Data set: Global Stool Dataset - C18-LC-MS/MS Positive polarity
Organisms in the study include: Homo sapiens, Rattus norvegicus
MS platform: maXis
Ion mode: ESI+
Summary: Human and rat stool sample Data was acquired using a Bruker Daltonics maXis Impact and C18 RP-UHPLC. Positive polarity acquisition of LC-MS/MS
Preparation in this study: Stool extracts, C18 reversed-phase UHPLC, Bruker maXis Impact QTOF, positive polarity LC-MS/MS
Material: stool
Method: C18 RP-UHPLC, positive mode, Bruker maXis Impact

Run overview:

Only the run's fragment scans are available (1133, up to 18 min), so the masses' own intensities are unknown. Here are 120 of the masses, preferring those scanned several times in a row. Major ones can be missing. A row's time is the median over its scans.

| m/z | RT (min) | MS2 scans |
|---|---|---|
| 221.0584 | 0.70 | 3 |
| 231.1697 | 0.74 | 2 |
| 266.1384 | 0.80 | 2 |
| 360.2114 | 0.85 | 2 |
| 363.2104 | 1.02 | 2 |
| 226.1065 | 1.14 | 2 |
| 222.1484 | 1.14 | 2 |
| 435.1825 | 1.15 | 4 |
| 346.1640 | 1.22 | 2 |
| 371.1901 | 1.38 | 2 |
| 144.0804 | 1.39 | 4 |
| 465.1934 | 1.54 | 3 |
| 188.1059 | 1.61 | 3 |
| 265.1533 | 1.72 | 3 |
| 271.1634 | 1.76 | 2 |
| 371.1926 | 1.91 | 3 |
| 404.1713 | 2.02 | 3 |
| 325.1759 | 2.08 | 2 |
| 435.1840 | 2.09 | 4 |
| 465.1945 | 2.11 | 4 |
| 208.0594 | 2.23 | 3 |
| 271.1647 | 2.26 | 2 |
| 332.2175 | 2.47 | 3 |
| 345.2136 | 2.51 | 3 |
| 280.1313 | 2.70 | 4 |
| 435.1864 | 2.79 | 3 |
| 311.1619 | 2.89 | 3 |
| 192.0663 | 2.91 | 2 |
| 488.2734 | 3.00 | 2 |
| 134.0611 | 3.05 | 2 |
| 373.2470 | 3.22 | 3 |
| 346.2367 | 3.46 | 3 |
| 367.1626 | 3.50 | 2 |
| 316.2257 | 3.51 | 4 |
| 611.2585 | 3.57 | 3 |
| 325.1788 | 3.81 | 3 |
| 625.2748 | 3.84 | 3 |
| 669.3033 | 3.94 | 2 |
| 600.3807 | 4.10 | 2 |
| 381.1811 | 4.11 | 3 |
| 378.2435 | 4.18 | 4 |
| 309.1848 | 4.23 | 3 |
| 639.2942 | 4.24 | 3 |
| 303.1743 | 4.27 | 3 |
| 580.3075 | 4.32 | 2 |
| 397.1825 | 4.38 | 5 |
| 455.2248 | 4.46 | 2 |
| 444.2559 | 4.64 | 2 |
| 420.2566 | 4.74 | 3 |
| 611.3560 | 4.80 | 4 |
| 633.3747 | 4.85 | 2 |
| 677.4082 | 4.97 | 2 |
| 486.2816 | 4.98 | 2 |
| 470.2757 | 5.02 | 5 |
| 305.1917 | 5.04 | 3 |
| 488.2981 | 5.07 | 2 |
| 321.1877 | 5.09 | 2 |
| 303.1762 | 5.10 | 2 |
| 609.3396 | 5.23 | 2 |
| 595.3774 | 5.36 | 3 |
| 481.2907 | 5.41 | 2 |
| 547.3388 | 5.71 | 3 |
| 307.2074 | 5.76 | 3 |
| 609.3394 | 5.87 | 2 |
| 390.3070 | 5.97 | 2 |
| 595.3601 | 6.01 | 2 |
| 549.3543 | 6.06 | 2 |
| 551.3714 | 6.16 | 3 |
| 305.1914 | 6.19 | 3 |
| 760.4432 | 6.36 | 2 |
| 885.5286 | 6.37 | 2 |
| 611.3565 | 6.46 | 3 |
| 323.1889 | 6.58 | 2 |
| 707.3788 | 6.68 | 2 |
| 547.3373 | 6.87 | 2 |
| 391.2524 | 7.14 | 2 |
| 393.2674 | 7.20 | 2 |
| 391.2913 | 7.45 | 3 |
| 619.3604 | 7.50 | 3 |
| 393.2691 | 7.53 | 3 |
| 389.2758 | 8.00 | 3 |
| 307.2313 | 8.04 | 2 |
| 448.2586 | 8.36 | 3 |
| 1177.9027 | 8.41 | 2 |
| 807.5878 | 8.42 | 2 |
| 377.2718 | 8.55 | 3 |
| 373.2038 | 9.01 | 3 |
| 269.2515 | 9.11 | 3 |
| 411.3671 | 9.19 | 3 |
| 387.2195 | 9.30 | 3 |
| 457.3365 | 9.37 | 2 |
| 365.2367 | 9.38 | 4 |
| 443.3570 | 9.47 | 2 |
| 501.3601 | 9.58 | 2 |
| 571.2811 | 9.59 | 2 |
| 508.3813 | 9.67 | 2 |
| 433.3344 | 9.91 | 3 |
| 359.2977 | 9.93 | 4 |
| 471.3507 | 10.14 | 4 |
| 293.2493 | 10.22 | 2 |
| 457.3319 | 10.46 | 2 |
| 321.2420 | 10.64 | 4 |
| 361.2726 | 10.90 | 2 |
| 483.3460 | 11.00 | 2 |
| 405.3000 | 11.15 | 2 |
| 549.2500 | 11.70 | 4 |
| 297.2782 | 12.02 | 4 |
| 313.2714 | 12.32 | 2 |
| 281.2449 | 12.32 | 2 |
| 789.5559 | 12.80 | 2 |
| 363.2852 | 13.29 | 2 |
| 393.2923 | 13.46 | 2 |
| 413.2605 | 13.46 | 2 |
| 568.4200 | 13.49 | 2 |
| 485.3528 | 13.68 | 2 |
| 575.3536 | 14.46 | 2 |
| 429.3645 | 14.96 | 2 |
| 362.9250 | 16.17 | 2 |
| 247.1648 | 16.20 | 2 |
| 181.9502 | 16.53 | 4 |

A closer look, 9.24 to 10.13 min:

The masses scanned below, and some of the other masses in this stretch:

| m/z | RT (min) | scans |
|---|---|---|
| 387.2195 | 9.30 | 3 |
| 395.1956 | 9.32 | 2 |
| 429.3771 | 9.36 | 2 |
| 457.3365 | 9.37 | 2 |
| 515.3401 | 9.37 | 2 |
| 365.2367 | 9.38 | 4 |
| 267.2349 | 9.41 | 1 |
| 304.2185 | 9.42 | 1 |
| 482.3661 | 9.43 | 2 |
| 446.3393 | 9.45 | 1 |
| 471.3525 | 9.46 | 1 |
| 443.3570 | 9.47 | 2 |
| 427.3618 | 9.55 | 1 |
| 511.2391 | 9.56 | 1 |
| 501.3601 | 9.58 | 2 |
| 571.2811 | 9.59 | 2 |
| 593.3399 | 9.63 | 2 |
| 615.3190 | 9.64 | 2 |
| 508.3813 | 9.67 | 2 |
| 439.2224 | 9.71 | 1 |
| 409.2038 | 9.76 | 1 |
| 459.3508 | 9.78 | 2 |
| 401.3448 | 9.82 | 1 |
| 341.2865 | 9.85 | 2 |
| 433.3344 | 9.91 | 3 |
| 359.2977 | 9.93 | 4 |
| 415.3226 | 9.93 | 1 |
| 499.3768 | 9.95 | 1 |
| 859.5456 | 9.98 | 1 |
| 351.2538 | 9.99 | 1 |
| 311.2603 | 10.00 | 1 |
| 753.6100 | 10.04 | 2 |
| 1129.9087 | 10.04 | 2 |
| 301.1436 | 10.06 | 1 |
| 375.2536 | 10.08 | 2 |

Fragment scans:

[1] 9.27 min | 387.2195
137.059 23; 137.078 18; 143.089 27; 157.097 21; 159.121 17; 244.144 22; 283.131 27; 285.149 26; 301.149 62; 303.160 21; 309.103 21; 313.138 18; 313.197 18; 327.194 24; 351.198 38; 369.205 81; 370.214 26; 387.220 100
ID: Mass differences fit 2 H2O to 351.198.

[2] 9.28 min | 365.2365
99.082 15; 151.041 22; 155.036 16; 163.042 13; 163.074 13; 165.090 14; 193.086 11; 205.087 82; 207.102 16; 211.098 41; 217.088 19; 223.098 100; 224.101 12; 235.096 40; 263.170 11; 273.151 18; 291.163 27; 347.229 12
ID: Unassigned.

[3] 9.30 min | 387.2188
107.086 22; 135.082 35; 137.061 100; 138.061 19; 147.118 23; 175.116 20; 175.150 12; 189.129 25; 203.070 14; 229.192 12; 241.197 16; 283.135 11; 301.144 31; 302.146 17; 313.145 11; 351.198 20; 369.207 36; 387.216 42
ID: Mass differences fit H2O to 369.207, 2 H2O to 351.198. By mass alone: 107.086 C8H11+.

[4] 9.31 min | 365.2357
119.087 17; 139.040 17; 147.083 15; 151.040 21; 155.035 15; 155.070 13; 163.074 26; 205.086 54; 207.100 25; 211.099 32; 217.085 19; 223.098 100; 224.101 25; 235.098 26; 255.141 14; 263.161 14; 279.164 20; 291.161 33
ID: Not annotated.

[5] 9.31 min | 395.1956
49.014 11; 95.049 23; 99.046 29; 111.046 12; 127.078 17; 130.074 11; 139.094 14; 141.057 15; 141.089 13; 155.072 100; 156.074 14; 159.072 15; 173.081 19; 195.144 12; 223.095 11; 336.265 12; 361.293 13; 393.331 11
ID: Ion formula probably C23H27N2O4+. A better scan would help confirm this.

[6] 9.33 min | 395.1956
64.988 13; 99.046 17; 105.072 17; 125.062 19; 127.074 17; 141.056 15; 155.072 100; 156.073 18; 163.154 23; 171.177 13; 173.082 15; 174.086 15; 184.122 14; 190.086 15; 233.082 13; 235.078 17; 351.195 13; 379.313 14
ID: C23H27N2O4+; most likely C23H26N2O4 as [M+H]+. No structure assigned. Much of the strong signal is not assigned to this ion.

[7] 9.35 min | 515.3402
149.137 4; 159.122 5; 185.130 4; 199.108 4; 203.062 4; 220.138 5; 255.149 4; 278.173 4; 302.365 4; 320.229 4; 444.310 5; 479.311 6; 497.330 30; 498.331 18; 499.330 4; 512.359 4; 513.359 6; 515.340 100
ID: Mass differences fit H2O to 497.330.

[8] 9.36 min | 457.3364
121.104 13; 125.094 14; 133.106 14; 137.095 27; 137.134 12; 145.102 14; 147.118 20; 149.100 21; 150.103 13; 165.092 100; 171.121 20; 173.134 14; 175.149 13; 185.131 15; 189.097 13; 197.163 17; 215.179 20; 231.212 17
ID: Not annotated.

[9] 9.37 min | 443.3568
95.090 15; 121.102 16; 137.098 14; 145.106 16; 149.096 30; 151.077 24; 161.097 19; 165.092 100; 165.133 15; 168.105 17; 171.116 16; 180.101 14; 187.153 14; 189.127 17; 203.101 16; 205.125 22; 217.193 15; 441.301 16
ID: By mass alone: 121.102 C9H13+.

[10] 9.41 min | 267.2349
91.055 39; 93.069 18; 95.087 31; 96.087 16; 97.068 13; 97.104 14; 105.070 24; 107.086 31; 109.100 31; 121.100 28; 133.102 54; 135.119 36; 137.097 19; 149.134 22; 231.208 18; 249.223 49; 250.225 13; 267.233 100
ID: Mass differences fit H2O to 249.223.

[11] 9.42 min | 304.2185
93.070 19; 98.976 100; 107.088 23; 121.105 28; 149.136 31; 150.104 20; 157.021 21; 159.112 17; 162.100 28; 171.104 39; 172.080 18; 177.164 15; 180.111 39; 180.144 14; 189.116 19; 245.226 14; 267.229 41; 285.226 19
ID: By mass alone: 93.070 C7H9+.

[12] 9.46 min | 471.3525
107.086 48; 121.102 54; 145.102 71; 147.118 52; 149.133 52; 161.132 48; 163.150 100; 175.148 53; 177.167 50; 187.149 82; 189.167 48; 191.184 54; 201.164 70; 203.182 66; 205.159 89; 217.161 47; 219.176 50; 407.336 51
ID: Mass differences fit CH2O2 + H2O to 407.336. By mass alone: 161.132 C12H17+, 149.133 C11H17+, 145.102 C11H13+, 107.086 C8H11+.

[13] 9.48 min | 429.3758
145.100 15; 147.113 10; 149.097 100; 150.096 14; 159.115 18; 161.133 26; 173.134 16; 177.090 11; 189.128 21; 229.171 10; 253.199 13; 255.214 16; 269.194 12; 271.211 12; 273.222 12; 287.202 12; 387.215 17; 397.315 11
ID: Ion formula probably C29H49O2+. Another ion of the same compound would help confirm this.

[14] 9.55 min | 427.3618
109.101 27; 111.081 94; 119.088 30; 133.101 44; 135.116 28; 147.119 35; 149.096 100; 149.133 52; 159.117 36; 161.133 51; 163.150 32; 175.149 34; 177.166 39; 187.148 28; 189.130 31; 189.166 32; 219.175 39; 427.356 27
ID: By mass alone: 161.133 C12H17+, 159.117 C12H15+, 149.133 C11H17+, 133.101 C10H13+, 111.081 C7H11O+, 109.101 C8H13+.

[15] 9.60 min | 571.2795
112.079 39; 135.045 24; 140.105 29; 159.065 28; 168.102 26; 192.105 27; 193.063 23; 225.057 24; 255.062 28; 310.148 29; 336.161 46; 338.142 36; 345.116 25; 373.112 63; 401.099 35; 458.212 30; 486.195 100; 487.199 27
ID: Composition C34H39N2O6+; not identified further. A better scan would help confirm this.

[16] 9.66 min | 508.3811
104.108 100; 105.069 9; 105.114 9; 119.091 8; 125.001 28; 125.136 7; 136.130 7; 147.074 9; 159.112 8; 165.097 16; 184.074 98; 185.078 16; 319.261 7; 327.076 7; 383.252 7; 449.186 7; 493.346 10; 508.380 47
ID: By mass alone: 105.069 C8H9+.

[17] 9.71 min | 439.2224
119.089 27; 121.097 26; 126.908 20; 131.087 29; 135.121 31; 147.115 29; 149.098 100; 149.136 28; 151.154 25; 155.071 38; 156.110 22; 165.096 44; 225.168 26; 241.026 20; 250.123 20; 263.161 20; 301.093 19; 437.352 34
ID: No annotation.

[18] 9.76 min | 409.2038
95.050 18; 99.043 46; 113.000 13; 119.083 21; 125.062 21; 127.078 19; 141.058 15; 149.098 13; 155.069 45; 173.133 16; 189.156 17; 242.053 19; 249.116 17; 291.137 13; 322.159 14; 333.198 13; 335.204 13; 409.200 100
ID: Mass differences fit C2H2O3 to 335.204. By mass alone: 95.050 C6H7O+.

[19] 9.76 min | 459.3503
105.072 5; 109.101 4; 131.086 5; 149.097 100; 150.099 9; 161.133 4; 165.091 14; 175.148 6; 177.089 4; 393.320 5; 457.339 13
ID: Ion formula probably C29H47O4+. A better scan would help confirm this.
Peaks: 175.148 C13H19+ | 165.091 C10H13O2+ | 161.133 C12H17+ | 149.097 C10H13O+ | 131.086 C10H11+ | 109.101 C8H13+

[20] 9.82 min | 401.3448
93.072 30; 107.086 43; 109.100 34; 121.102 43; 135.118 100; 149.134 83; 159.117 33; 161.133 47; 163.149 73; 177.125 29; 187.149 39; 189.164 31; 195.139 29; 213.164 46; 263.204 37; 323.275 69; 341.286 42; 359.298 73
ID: Ion formula probably C27H45O2+. A better scan would help confirm this.
Structure candidates for C27H44O2 [M+H]+, most likely first: Calcidiol, C=C1CCC(O)CC1=CC=C1CCCC2(C)C1CCC2C(C)CCCC(C)(C)O (15%) | C=CCC(O)CCC(C)C1CCC2C3CC=C4CC(O)CCC4(C)C3CCC12C (5%) | cholesta-5,7-dien-3beta,25-diol, CC(CCCC(C)(C)O)C1CCC2C3=CC=C4CC(O)CCC4(C)C3CCC21C (5%) | 25-epoxycholesterol, CC(CCC1OC1(C)C)C1CCC2C3CC=C4CC(O)CCC4(C)C3CCC12C (3%) | 22-ketocholesterol, CC(C)CCC(=O)C(C)C1CCC2C3CC=C4CC(O)CCC4(C)C3CCC12C (3%) | other (69%)
Peaks: 323.275 C24H35+ | 213.164 C16H21+ | 189.164 C14H21+ | 187.149 C14H19+ | 163.149 C12H19+ | 161.133 C12H17+ | 159.117 C12H15+ | 121.102 C9H13+ | 109.100 C8H13+ | 107.086 C8H11+

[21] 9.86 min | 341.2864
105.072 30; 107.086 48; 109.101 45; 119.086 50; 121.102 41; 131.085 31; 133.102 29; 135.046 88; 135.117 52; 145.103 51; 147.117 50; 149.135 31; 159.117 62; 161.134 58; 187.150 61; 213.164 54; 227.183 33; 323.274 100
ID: Composition C24H37O+; not identified further.

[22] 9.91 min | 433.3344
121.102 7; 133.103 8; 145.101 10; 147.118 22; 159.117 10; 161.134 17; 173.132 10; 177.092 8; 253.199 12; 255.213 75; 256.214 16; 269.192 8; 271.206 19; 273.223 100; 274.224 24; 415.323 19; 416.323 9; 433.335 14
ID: Composition C27H45O4+; not identified further. A better scan would help confirm this.

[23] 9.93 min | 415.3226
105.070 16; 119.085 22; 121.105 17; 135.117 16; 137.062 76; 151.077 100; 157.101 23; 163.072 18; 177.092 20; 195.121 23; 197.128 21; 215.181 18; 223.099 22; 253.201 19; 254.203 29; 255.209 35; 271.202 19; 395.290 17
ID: Ion formula probably C27H43O3+. Much of the strong signal is not assigned to this ion.

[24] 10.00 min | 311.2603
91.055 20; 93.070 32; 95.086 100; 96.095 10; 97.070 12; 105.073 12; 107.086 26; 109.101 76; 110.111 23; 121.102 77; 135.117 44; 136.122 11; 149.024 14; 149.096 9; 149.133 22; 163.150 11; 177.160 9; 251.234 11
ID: Ion formula probably C19H35O3+. A better scan would help confirm this.
Peaks: 149.133 C11H17+ | 149.096 C10H13O+ | 135.117 C10H15+ | 121.102 C9H13+ | 109.101 C8H13+ | 107.086 C8H11+ | 95.086 C7H11+ | 93.070 C7H9+ | 91.055 C7H7+

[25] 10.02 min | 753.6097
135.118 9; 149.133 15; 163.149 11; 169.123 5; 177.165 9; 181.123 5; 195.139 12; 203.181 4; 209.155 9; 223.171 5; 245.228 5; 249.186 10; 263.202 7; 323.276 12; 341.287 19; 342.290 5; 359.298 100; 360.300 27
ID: Composition C48H81O6+; not identified further.

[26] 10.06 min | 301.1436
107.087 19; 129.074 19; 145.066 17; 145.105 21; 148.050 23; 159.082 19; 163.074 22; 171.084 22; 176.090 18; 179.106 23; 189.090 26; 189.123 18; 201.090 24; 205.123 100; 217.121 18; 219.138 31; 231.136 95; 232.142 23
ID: Ion formula probably C18H21O4+.

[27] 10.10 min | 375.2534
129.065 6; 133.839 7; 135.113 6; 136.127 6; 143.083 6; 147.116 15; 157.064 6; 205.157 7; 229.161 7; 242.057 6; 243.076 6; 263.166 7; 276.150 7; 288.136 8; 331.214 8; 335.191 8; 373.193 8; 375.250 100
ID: Ion formula probably C23H35O4+.

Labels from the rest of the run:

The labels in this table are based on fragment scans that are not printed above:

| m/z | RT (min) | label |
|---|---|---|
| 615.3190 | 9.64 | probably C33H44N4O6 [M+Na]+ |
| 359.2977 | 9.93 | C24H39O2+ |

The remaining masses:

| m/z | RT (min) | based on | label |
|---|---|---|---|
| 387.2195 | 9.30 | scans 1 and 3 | not assigned |
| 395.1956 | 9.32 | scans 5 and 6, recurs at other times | probably C23H26N2O4 [M+H]+ (the spectrum may be mixed) (perhaps background, or a peak's tail) |
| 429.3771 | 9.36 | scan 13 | tentatively C29H49O2+ |
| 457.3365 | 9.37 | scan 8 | not assigned |
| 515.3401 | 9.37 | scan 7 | not assigned |
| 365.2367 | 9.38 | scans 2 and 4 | not assigned |
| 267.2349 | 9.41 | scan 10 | not assigned |
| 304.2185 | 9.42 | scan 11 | not assigned |
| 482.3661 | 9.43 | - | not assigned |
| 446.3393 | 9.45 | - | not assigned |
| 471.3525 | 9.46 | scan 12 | not assigned |
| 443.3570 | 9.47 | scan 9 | not assigned |
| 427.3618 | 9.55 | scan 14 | not assigned |
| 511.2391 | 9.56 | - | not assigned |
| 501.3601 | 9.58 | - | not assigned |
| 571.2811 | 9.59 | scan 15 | probably C34H39N2O6+ |
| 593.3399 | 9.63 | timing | probably [M+H]+ of the molecule that gives 615.3190 (C33H44N4O6) |
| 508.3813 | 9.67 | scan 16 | not assigned |
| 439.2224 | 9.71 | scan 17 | not assigned |
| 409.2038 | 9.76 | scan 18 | not assigned |
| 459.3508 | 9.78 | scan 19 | tentatively C29H47O4+ |
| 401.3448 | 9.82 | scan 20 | tentatively C27H45O2+ |
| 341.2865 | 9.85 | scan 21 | probably C24H37O+ |
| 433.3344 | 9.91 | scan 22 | probably C27H45O4+ |
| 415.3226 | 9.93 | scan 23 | tentatively C27H43O3+ (the spectrum may be mixed) |
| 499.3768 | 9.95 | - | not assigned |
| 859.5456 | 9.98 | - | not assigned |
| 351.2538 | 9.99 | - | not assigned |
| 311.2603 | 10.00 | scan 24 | tentatively C19H35O3+ |
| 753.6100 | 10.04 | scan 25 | probably C48H81O6+ |
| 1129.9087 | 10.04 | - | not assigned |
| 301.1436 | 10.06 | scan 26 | tentatively C18H21O4+ |
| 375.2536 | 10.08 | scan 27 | tentatively C23H35O4+ |

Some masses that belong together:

- At 9.64 min, 2 masses probably come from one molecule, C33H44N4O6: 615.3190 [M+Na]+ and 593.3399 [M+H]+.